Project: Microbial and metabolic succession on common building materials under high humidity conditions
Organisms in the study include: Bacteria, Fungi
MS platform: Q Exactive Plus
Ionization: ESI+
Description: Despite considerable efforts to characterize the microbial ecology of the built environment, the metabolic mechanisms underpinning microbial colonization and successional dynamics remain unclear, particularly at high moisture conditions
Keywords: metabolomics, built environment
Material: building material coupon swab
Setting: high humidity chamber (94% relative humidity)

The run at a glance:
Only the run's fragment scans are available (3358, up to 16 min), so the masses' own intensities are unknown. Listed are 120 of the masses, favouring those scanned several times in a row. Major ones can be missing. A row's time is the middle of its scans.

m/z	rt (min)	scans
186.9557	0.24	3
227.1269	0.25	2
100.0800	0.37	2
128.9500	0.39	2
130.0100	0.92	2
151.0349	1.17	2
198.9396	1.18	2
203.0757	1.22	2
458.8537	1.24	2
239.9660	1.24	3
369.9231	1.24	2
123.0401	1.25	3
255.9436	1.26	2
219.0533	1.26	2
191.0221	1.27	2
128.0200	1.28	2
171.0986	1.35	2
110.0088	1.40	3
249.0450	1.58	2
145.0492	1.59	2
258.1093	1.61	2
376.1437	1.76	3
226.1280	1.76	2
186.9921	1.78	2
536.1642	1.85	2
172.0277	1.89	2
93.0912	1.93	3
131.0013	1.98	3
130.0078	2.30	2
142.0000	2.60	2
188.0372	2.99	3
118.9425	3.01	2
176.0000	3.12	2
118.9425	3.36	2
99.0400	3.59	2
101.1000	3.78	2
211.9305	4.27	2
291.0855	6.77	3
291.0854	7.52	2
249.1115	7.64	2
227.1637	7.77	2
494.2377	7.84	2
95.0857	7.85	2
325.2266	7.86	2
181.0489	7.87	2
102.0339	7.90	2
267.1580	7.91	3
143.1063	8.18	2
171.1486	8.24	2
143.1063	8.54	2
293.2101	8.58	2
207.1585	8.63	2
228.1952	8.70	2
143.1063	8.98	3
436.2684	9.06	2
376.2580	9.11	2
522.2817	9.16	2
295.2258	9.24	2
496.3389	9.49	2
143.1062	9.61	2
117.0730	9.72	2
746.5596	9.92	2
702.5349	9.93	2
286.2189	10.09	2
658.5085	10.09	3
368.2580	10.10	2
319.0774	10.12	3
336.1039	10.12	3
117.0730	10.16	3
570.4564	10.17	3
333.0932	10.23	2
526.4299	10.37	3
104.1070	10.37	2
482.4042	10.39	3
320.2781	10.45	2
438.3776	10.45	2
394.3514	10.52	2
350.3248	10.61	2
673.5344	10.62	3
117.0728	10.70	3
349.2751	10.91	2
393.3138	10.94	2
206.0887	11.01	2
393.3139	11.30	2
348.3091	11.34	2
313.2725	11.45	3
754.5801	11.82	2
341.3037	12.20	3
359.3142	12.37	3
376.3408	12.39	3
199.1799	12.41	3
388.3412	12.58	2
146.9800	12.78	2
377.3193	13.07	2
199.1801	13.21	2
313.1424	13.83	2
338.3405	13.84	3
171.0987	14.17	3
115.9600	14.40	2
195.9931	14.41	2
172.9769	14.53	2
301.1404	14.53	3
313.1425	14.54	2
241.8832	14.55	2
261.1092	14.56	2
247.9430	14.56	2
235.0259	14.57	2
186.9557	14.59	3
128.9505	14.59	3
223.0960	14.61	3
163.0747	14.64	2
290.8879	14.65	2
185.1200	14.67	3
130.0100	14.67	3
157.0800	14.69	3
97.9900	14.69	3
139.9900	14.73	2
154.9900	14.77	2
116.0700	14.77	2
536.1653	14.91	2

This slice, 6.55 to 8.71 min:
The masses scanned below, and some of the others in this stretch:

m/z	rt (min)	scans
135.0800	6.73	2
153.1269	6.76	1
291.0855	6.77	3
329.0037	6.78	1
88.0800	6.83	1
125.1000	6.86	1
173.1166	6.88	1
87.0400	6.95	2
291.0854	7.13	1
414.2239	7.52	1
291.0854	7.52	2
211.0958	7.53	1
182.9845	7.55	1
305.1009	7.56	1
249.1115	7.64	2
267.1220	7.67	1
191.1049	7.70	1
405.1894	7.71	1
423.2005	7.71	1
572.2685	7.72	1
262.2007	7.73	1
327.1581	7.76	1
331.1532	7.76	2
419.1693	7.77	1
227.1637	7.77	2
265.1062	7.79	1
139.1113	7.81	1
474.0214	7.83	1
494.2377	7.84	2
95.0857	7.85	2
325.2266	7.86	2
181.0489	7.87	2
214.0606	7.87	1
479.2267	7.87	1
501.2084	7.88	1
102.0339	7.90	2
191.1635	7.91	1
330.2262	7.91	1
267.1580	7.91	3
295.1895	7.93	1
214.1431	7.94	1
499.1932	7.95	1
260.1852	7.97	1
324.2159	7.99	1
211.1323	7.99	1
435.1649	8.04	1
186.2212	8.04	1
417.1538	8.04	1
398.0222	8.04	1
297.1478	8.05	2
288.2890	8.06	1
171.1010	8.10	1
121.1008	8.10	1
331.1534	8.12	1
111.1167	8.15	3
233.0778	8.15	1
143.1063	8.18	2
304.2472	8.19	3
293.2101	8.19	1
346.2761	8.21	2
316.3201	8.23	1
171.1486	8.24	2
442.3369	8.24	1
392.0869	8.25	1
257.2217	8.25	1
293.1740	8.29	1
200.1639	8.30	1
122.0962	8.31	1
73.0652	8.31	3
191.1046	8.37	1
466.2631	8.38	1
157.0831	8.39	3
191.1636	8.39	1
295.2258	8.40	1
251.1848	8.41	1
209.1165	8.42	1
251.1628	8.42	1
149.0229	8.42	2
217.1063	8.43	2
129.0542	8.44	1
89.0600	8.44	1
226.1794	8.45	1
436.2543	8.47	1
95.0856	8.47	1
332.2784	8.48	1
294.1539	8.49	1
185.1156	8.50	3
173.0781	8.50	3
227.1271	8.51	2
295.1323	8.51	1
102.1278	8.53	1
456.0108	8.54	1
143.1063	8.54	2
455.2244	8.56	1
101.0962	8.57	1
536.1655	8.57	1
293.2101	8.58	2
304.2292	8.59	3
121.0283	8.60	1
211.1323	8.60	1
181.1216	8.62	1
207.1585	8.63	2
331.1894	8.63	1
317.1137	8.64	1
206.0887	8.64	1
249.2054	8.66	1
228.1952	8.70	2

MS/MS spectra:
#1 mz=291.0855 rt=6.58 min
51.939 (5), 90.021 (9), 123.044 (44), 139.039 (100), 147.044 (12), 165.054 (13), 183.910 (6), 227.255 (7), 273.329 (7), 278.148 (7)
Likely epicatechin, Oc1cc(O)c2c(c1)OC(c1ccc(O)c(O)c1)C(O)C2 (C15H14O6, [M+H]+). (p = 0.81). Class: Flavonoids.
Possible structures for C15H14O6 [M+H]+ (probability): epicatechin, Oc1cc(O)c2c(c1)OC(c1ccc(O)c(O)c1)C(O)C2: 0.81 | not listed: 0.19
Peak assignments: 165.054 = C9H9O3+ | 147.044 = C9H7O2+ | 139.039 = C7H7O3+ | 123.044 = C7H7O2+

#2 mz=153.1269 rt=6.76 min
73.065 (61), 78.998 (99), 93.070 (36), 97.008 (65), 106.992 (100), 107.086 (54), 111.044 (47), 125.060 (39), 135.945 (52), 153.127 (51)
Ion C10H17O+, likely [M+H]+ of C10H16O; structure open. Much of the strong signal is not assigned to this ion.

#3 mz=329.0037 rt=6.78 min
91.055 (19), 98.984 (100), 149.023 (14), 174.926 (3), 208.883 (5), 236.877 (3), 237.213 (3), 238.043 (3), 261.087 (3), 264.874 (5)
Reads as inorganic or metal-containing ion. This scan alone may not settle the call. (p = 0.74)

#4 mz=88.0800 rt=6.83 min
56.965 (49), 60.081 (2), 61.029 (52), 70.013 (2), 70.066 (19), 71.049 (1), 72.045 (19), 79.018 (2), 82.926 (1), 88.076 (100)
Unassigned.

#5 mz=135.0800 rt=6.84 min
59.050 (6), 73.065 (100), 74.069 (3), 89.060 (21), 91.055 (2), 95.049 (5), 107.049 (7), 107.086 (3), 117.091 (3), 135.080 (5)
Ion formula C9H11O+; adduct and structure open.

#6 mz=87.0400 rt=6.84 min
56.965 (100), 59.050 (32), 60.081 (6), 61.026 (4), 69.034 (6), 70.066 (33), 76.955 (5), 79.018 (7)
No confident match or formula.

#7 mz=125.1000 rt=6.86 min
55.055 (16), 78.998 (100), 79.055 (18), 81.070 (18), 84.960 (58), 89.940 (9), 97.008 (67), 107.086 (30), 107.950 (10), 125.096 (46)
Unassigned.

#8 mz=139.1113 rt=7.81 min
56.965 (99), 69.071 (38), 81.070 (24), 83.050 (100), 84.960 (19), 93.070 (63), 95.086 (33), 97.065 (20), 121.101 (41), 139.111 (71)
Ion formula C9H15O+; adduct and structure open. (p = 0.92).
Peak assignments: 139.111 = C9H15O+ (precursor) | 121.101 = C9H13+ loss of H2O | 97.065 = C6H9O+ loss of C3H6 | 95.086 = C7H11+ loss of C2H4O | 93.070 = C7H9+ loss of C2H6O | 83.050 = C5H7O+ loss of C4H8 | 81.070 = C6H9+ loss of C3H6O | 69.071 = C5H9+ loss of C4H6O

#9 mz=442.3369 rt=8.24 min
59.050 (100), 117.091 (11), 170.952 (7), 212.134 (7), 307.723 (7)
[M+NH4]+ of C21H44O8; best candidate, uncertain: PPG (7), CC(O)COC(C)COC(C)COC(C)COC(C)COC(C)COC(C)CO. (p = 0.68).
Possible structures for C21H44O8 [M+NH4]+ (probability): PPG (7), CC(O)COC(C)COC(C)COC(C)COC(C)COC(C)COC(C)CO: 0.68 | not listed: 0.32
Peak assignments: 117.091 = C6H13O2+ | 59.050 = C3H7O+

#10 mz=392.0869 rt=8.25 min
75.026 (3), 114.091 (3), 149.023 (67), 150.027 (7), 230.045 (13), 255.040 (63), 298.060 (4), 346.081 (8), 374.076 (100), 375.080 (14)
Ion C20H14N3O6+, likely [M+H]+ of C20H13N3O6; structure open. (p = 0.86).
Peak assignments: 374.076 = C20H12N3O5+ loss of H2O | 346.081 = C19H12N3O4+ loss of CH2O2 | 255.040 = C13H7N2O4+ | 230.045 = C12H8NO4+ | 149.023 = C8H5O3+

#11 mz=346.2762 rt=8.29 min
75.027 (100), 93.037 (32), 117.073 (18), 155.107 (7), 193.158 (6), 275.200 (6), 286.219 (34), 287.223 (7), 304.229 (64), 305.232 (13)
Ion formula probably C19H40NO2S+. This scan alone may not settle the call. (p = 0.66).
Peak assignments: 304.229 = C16H34NO2S+ loss of C3H6 | 286.219 = C16H32NOS+ loss of C3H8O | 155.107 = C9H15O2+ | 117.073 = C6H13S+ | 93.037 = C3H9OS+ | 75.027 = C3H7S+

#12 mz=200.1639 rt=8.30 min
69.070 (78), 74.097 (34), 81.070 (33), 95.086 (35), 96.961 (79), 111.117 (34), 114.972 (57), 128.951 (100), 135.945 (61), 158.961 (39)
Ion formula C11H22NO2+; adduct and structure open. Much of the strong signal is not assigned to this ion.

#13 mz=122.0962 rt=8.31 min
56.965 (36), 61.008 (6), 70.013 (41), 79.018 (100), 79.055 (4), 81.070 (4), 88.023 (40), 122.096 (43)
Ion formula C8H12N+; adduct and structure open. This scan alone may not settle the call. Much of the strong signal is not assigned to this ion.

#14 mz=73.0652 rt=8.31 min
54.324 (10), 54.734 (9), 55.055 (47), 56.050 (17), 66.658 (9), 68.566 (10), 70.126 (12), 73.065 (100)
Ion formula C4H9O+; adduct and structure open. May be an in-source fragment.

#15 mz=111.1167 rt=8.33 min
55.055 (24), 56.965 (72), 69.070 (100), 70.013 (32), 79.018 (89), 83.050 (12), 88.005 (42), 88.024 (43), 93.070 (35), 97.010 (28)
Ion formula C8H15+; adduct and structure open. This scan alone may not settle the call. Much of the strong signal is not assigned to this ion.

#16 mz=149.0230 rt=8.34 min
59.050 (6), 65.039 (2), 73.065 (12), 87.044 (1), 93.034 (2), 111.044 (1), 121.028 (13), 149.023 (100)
Ion formula C8H5O3+; adduct and structure open. May be an in-source fragment.

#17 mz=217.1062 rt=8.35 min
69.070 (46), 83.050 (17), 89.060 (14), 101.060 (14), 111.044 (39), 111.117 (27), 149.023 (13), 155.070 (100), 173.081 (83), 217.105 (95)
[M+H]+ of C10H16O5; best candidate, uncertain: Lactone G (AA-DEG), O=C1CCCCC(=O)OCCOCCO1. (p = 0.65).
Possible structures (probability): Lactone G (AA-DEG), O=C1CCCCC(=O)OCCOCCO1 as [M+H]+: 0.65 | bis(2-hydroxyethyl) hexanedioate, O=C(CCCCC(=O)OCCO)OCCO as [M+H-H2O]+: 0.07 | 6-[2-(2-hydroxyethoxy)ethoxy]-6-oxohexanoic acid, O=C(O)CCCCC(=O)OCCOCCO as [M+H-H2O]+: 0.06 | not listed: 0.22
Peak assignments: 217.105 = C10H17O5+ (precursor) | 173.081 = C8H13O4+ loss of C2H4O | 155.070 = C8H11O3+ loss of C2H6O2 | 111.117 = C8H15+ | 111.044 = C6H7O2+ | 101.060 = C5H9O2+ | 89.060 = C4H9O2+ | 83.050 = C5H7O+ | 69.070 = C5H9+

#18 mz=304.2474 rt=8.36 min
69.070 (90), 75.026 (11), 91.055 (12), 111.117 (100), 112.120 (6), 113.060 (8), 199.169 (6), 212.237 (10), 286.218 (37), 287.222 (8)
Likely 2,2,4-Trimethyl-1,3-pentadienol diisobutyrate, CC(C)C(=O)OCC(C)(C)C(OC(=O)C(C)C)C(C)C (C16H30O4, [M+NH4]+). (p = 0.87).
Possible structures for C16H30O4 [M+NH4]+ (probability): 2,2,4-Trimethyl-1,3-pentadienol diisobutyrate, CC(C)C(=O)OCC(C)(C)C(OC(=O)C(C)C)C(C)C: 0.87 | not listed: 0.13
Peak assignments: 212.237 = C14H30N+ loss of C2H4O4 | 199.169 = C12H23O2+ | 113.060 = C6H9O2+ | 111.117 = C8H15+ | 91.055 = C7H7+ | 69.070 = C5H9+

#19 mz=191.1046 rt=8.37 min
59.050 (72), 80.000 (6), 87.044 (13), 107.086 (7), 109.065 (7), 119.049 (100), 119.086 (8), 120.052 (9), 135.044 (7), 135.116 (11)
Ion formula probably C12H15O2+. (p = 0.81).
Peak assignments: 135.116 = C10H15+ loss of C2O2 | 135.044 = C8H7O2+ loss of C4H8 | 119.086 = C9H11+ loss of C3H4O2 | 119.049 = C8H7O+ loss of C4H8O | 109.065 = C7H9O+ loss of C5H6O | 107.086 = C8H11+ loss of C4H4O2 | 87.044 = C4H7O2+ | 59.050 = C3H7O+

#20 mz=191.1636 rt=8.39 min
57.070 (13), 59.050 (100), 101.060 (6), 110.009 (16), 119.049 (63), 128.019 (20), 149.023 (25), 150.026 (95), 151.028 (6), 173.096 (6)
Ion formula probably C10H23O3+. Much of the strong signal is not assigned to this ion.

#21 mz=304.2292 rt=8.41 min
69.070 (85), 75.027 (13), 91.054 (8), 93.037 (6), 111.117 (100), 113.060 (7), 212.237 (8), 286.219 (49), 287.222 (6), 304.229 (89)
Neutral losses: H2O to 286.219. Tentative formulas, best first: C16H34NO2S+, score 0.64. If right, neutral C16H33NO2S, [M+H]+. Under C16H34NO2S+: fragments: 286.219 C16H32NOS+, 212.237 C14H30N+, 113.060 C6H9O2+, 111.117 C8H15+, 93.037 C3H9OS+, 91.054 C7H7+, 75.027 C3H7S+, 69.070 C5H9+.

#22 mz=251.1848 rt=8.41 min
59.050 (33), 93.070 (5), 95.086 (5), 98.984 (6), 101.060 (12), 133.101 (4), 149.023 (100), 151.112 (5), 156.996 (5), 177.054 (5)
Ion formula probably C12H27O5+. Much of the strong signal is not assigned to this ion.

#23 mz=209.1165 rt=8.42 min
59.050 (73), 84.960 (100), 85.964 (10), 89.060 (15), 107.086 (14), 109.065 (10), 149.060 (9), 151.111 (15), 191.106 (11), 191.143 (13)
Ion C12H17O3+, likely [M+H]+ of C12H16O3; structure open. (p = 0.81).
Peak assignments: 191.106 = C12H15O2+ loss of H2O | 151.111 = C10H15O+ loss of C2H2O2 | 149.060 = C9H9O2+ loss of C3H8O | 109.065 = C7H9O+ | 107.086 = C8H11+ | 59.050 = C3H7O+

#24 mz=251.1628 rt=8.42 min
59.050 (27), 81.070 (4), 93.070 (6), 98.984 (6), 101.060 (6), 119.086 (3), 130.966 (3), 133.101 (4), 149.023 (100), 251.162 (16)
Ion C15H23O3+, likely [M+H]+ of C15H22O3; structure open. Much of the strong signal is not assigned to this ion.

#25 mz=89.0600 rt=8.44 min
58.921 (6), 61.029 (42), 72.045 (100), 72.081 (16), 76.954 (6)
Ion formula probably C4H9O2+. This scan alone may not settle the call. Much of the strong signal is not assigned to this ion.

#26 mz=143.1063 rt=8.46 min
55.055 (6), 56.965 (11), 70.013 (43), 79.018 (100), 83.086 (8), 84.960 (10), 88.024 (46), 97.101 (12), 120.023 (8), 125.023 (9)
Ion C8H15O2+, likely [M+H]+ of C8H14O2; structure open. Much of the strong signal is not assigned to this ion.

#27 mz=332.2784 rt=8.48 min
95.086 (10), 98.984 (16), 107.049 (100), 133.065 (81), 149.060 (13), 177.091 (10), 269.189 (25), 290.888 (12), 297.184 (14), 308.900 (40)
Ion formula probably C18H38NO4+. This spectrum alone may not be enough to confirm it. (p = 0.68).
Peak assignments: 133.065 = C9H9O+ | 107.049 = C7H7O+ | 95.086 = C7H11+

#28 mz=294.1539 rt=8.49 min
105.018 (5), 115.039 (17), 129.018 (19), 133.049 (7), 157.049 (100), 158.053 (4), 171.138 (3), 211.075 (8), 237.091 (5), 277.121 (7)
Likely Triethyl citrate, CCOC(=O)CC(O)(CC(=O)OCC)C(=O)OCC (C12H20O7, [M+NH4]+). (p = 0.87).
Possible structures for C12H20O7 [M+NH4]+ (probability): Triethyl citrate, CCOC(=O)CC(O)(CC(=O)OCC)C(=O)OCC: 0.87 | not listed: 0.13
Peak assignments: 157.049 = C7H9O4+ | 133.049 = C5H9O4+ | 129.018 = C5H5O4+ | 115.039 = C5H7O3+ | 105.018 = C3H5O4+

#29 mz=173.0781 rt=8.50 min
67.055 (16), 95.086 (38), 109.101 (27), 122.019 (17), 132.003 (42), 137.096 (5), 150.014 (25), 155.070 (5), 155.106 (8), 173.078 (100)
Ion formula probably C6H14NaO4+. This scan alone may not settle the call. Much of the strong signal is not assigned to this ion.

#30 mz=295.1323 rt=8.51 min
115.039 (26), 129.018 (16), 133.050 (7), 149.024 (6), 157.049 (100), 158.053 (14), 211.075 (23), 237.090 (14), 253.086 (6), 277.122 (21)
Ion formula probably C19H19O3+. Much of the strong signal is not assigned to this ion.

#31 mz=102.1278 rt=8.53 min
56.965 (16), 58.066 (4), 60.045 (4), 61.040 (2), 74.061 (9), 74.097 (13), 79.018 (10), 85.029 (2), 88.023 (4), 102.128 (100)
Ion formula probably C6H16N+.

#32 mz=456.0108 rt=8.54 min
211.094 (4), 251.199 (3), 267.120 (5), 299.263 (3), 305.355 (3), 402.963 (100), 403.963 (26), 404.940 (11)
Not annotated.

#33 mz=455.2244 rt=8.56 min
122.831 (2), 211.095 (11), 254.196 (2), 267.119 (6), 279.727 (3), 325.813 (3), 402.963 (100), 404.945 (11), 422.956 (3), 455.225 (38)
Ion formula C21H36NaO9+; adduct and structure open. This scan alone may not settle the call. Much of the strong signal is not assigned to this ion.

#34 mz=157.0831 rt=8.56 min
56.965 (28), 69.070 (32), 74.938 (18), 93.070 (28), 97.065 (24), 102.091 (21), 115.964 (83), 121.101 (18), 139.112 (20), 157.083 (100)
Ion formula probably C6H14NaO3+. This ion alone may not settle the call. Much of the strong signal is not assigned to this ion.

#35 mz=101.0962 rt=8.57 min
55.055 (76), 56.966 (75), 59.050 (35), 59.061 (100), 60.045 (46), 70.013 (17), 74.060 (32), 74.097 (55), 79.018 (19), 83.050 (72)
Ion C6H13O+, likely [M+H]+ of C6H12O; structure open. Much of the strong signal is not assigned to this ion.

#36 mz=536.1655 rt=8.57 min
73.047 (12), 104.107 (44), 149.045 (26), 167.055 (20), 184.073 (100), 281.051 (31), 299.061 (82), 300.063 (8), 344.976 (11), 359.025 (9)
Low-mass fragments fit 104.107 C5H14NO+. Often a marker: 104.107 (choline); isomers are possible.

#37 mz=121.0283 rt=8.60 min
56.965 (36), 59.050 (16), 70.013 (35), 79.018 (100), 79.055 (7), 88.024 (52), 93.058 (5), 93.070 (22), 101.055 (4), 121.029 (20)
Ion formula probably C7H5O2+. May be an in-source fragment. Much of the strong signal is not assigned to this ion.

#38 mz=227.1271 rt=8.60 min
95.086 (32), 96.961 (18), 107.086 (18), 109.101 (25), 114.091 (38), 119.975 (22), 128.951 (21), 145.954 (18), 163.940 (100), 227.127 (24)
Ion formula probably C12H19O4+. Much of the strong signal is not assigned to this ion.

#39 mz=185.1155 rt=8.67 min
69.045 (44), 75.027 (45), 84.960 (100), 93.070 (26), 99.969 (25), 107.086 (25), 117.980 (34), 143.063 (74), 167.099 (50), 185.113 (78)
Low-mass fragments fit 107.086 C8H11+, 93.070 C7H9+.

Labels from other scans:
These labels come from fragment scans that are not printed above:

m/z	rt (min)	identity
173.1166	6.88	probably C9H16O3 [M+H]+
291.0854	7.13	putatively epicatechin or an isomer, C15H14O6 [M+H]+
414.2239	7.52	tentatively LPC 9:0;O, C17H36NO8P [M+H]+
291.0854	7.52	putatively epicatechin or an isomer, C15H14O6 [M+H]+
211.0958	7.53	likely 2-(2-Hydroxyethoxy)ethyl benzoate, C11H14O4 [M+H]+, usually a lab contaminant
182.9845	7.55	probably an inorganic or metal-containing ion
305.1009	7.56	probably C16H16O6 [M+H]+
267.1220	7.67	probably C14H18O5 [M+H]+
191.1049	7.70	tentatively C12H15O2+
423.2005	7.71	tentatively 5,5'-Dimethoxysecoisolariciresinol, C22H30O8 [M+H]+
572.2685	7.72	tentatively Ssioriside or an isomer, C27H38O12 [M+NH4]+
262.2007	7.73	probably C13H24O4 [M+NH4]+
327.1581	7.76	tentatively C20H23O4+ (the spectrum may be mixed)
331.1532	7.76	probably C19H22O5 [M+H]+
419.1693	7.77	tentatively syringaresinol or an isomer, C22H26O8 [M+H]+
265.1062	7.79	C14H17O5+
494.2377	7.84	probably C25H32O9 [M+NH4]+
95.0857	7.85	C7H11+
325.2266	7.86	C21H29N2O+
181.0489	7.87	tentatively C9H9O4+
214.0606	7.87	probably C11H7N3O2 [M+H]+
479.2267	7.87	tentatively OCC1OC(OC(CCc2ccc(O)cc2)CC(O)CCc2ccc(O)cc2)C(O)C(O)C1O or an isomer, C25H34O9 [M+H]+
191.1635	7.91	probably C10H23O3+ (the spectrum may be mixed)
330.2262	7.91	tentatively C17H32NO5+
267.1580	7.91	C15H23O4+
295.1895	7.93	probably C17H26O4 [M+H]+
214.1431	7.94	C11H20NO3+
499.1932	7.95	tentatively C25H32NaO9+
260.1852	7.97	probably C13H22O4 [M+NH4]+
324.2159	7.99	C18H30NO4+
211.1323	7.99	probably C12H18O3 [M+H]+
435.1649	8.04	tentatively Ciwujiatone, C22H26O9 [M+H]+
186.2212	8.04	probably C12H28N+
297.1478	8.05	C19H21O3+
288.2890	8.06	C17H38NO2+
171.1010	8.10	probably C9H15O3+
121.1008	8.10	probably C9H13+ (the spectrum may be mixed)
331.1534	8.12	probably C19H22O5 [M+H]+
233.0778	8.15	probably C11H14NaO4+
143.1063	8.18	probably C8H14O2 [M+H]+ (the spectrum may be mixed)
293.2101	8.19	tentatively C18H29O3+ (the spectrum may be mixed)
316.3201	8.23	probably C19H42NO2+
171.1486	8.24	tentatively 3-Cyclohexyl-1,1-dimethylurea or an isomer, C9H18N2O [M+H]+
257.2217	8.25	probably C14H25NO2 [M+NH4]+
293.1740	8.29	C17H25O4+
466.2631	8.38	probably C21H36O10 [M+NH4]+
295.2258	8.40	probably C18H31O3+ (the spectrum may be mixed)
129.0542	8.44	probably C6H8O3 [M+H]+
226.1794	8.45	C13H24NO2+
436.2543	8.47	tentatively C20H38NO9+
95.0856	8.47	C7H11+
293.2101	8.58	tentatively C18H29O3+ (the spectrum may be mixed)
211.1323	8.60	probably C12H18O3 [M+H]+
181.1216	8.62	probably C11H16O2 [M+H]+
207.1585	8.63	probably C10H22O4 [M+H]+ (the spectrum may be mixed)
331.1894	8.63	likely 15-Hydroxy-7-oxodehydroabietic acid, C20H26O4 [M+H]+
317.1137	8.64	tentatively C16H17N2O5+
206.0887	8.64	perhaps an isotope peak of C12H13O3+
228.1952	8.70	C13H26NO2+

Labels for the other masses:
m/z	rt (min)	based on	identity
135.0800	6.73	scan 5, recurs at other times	probably C9H11O+ (perhaps background, or a peak's tail)
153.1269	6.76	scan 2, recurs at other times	probably C10H16O [M+H]+ (the spectrum may be mixed) (perhaps background, or a peak's tail)
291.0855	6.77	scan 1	likely epicatechin, C15H14O6 [M+H]+
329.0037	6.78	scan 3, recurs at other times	probably an inorganic or metal-containing ion (perhaps background, or a peak's tail)
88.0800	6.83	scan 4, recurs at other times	unknown (perhaps background, or a peak's tail)
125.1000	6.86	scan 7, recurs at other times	unknown (perhaps background, or a peak's tail)
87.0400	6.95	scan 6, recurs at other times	unknown (perhaps background, or a peak's tail)
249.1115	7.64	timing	probably [M+H-H2O]+ of the molecule that gives 267.1220 (C14H18O5)
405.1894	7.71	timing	probably [M+H-H2O]+ of the molecule that gives 423.2005 (tentatively 5,5'-Dimethoxysecoisolariciresinol)
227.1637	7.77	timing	probably [M+H-H2O]+ of the molecule that gives 262.2007 (C13H24O4)
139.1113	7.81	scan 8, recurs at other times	C9H15O+ (perhaps background, or a peak's tail)
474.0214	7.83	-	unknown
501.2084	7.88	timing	probably [M+Na]+ of the molecule that gives 479.2267 (C25H34O9)
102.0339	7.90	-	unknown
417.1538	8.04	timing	probably [M+H-H2O]+ of the molecule that gives 435.1649 (tentatively Ciwujiatone)
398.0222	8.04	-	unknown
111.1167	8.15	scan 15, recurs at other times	probably C8H15+ (the spectrum may be mixed) (perhaps background, or a peak's tail)
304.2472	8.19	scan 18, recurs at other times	likely 2,2,4-Trimethyl-1,3-pentadienol diisobutyrate, C16H30O4 [M+NH4]+, usually a lab contaminant (perhaps background, or a peak's tail)
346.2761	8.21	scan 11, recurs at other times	tentatively C19H40NO2S+ (perhaps background, or a peak's tail)
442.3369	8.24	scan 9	tentatively PPG (7), C21H44O8 [M+NH4]+, usually a lab contaminant
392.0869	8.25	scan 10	probably C20H13N3O6 [M+H]+
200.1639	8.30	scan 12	probably C11H22NO2+ (the spectrum may be mixed)
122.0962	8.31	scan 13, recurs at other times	probably C8H12N+ (the spectrum may be mixed) (perhaps background, or a peak's tail)
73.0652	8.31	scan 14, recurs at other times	probably C4H9O+ (perhaps background, or a peak's tail)
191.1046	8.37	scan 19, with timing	probably [M+H-H2O]+ of the molecule that gives 209.1165 (C12H16O3)
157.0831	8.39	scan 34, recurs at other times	tentatively C6H14NaO3+ (the spectrum may be mixed) (perhaps background, or a peak's tail)
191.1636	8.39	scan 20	tentatively C10H23O3+ (the spectrum may be mixed)
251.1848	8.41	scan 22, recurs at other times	tentatively C12H27O5+ (the spectrum may be mixed) (perhaps background, or a peak's tail)
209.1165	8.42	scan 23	probably C12H16O3 [M+H]+
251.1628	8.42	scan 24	probably C15H22O3 [M+H]+ (the spectrum may be mixed)
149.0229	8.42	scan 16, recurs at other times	probably C8H5O3+ (perhaps background, or a peak's tail)
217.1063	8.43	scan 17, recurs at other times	tentatively Lactone G (AA-DEG), C10H16O5 [M+H]+, usually a lab contaminant (perhaps background, or a peak's tail)
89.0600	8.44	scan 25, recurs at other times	tentatively C4H9O2+ (the spectrum may be mixed) (perhaps background, or a peak's tail)
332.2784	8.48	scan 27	tentatively C18H38NO4+
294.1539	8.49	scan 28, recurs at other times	likely Triethyl citrate, C12H20O7 [M+NH4]+, usually a lab contaminant (perhaps background, or a peak's tail)
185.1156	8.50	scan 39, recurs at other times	unknown (perhaps background, or a peak's tail)
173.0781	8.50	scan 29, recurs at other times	tentatively C6H14NaO4+ (the spectrum may be mixed) (perhaps background, or a peak's tail)
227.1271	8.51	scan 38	tentatively C12H19O4+ (the spectrum may be mixed)
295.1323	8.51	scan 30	tentatively C19H19O3+ (the spectrum may be mixed)
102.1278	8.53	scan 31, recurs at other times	tentatively C6H16N+ (perhaps background, or a peak's tail)
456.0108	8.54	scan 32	unknown
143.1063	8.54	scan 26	probably C8H14O2 [M+H]+ (the spectrum may be mixed)
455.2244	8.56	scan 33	probably C21H36NaO9+ (the spectrum may be mixed)
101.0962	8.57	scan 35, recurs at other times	probably C6H12O [M+H]+ (the spectrum may be mixed) (perhaps background, or a peak's tail)
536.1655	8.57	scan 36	unknown
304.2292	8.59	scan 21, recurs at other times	unknown (perhaps background, or a peak's tail)
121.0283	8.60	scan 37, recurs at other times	tentatively C7H5O2+ (the spectrum may be mixed) (perhaps background, or a peak's tail)
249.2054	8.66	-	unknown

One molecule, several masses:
- At 7.67 min, 2 masses probably come from one molecule, C14H18O5: 267.1220 [M+H]+ and 249.1115 [M+H-H2O]+.
- At 7.71 min, 2 masses probably come from one molecule, tentatively 5,5'-Dimethoxysecoisolariciresinol (C22H30O8): 423.2005 [M+H]+ and 405.1894 [M+H-H2O]+.
- At 7.73 min, 2 masses probably come from one molecule, C13H24O4: 262.2007 [M+NH4]+ and 227.1637 [M+H-H2O]+.
- At 7.87 min, 2 masses probably come from one molecule, tentatively OCC1OC(OC(CCc2ccc(O)cc2)CC(O)CCc2ccc(O)cc2)C(O)C(O)C1O or an isomer (C25H34O9): 479.2267 [M+H]+ and 501.2084 [M+Na]+.
- At 8.04 min, 2 masses probably come from one molecule, tentatively Ciwujiatone (C22H26O9): 435.1649 [M+H]+ and 417.1538 [M+H-H2O]+.
- At 8.42 min, 2 masses probably come from one molecule, C12H16O3: 209.1165 [M+H]+ and 191.1046 [M+H-H2O]+.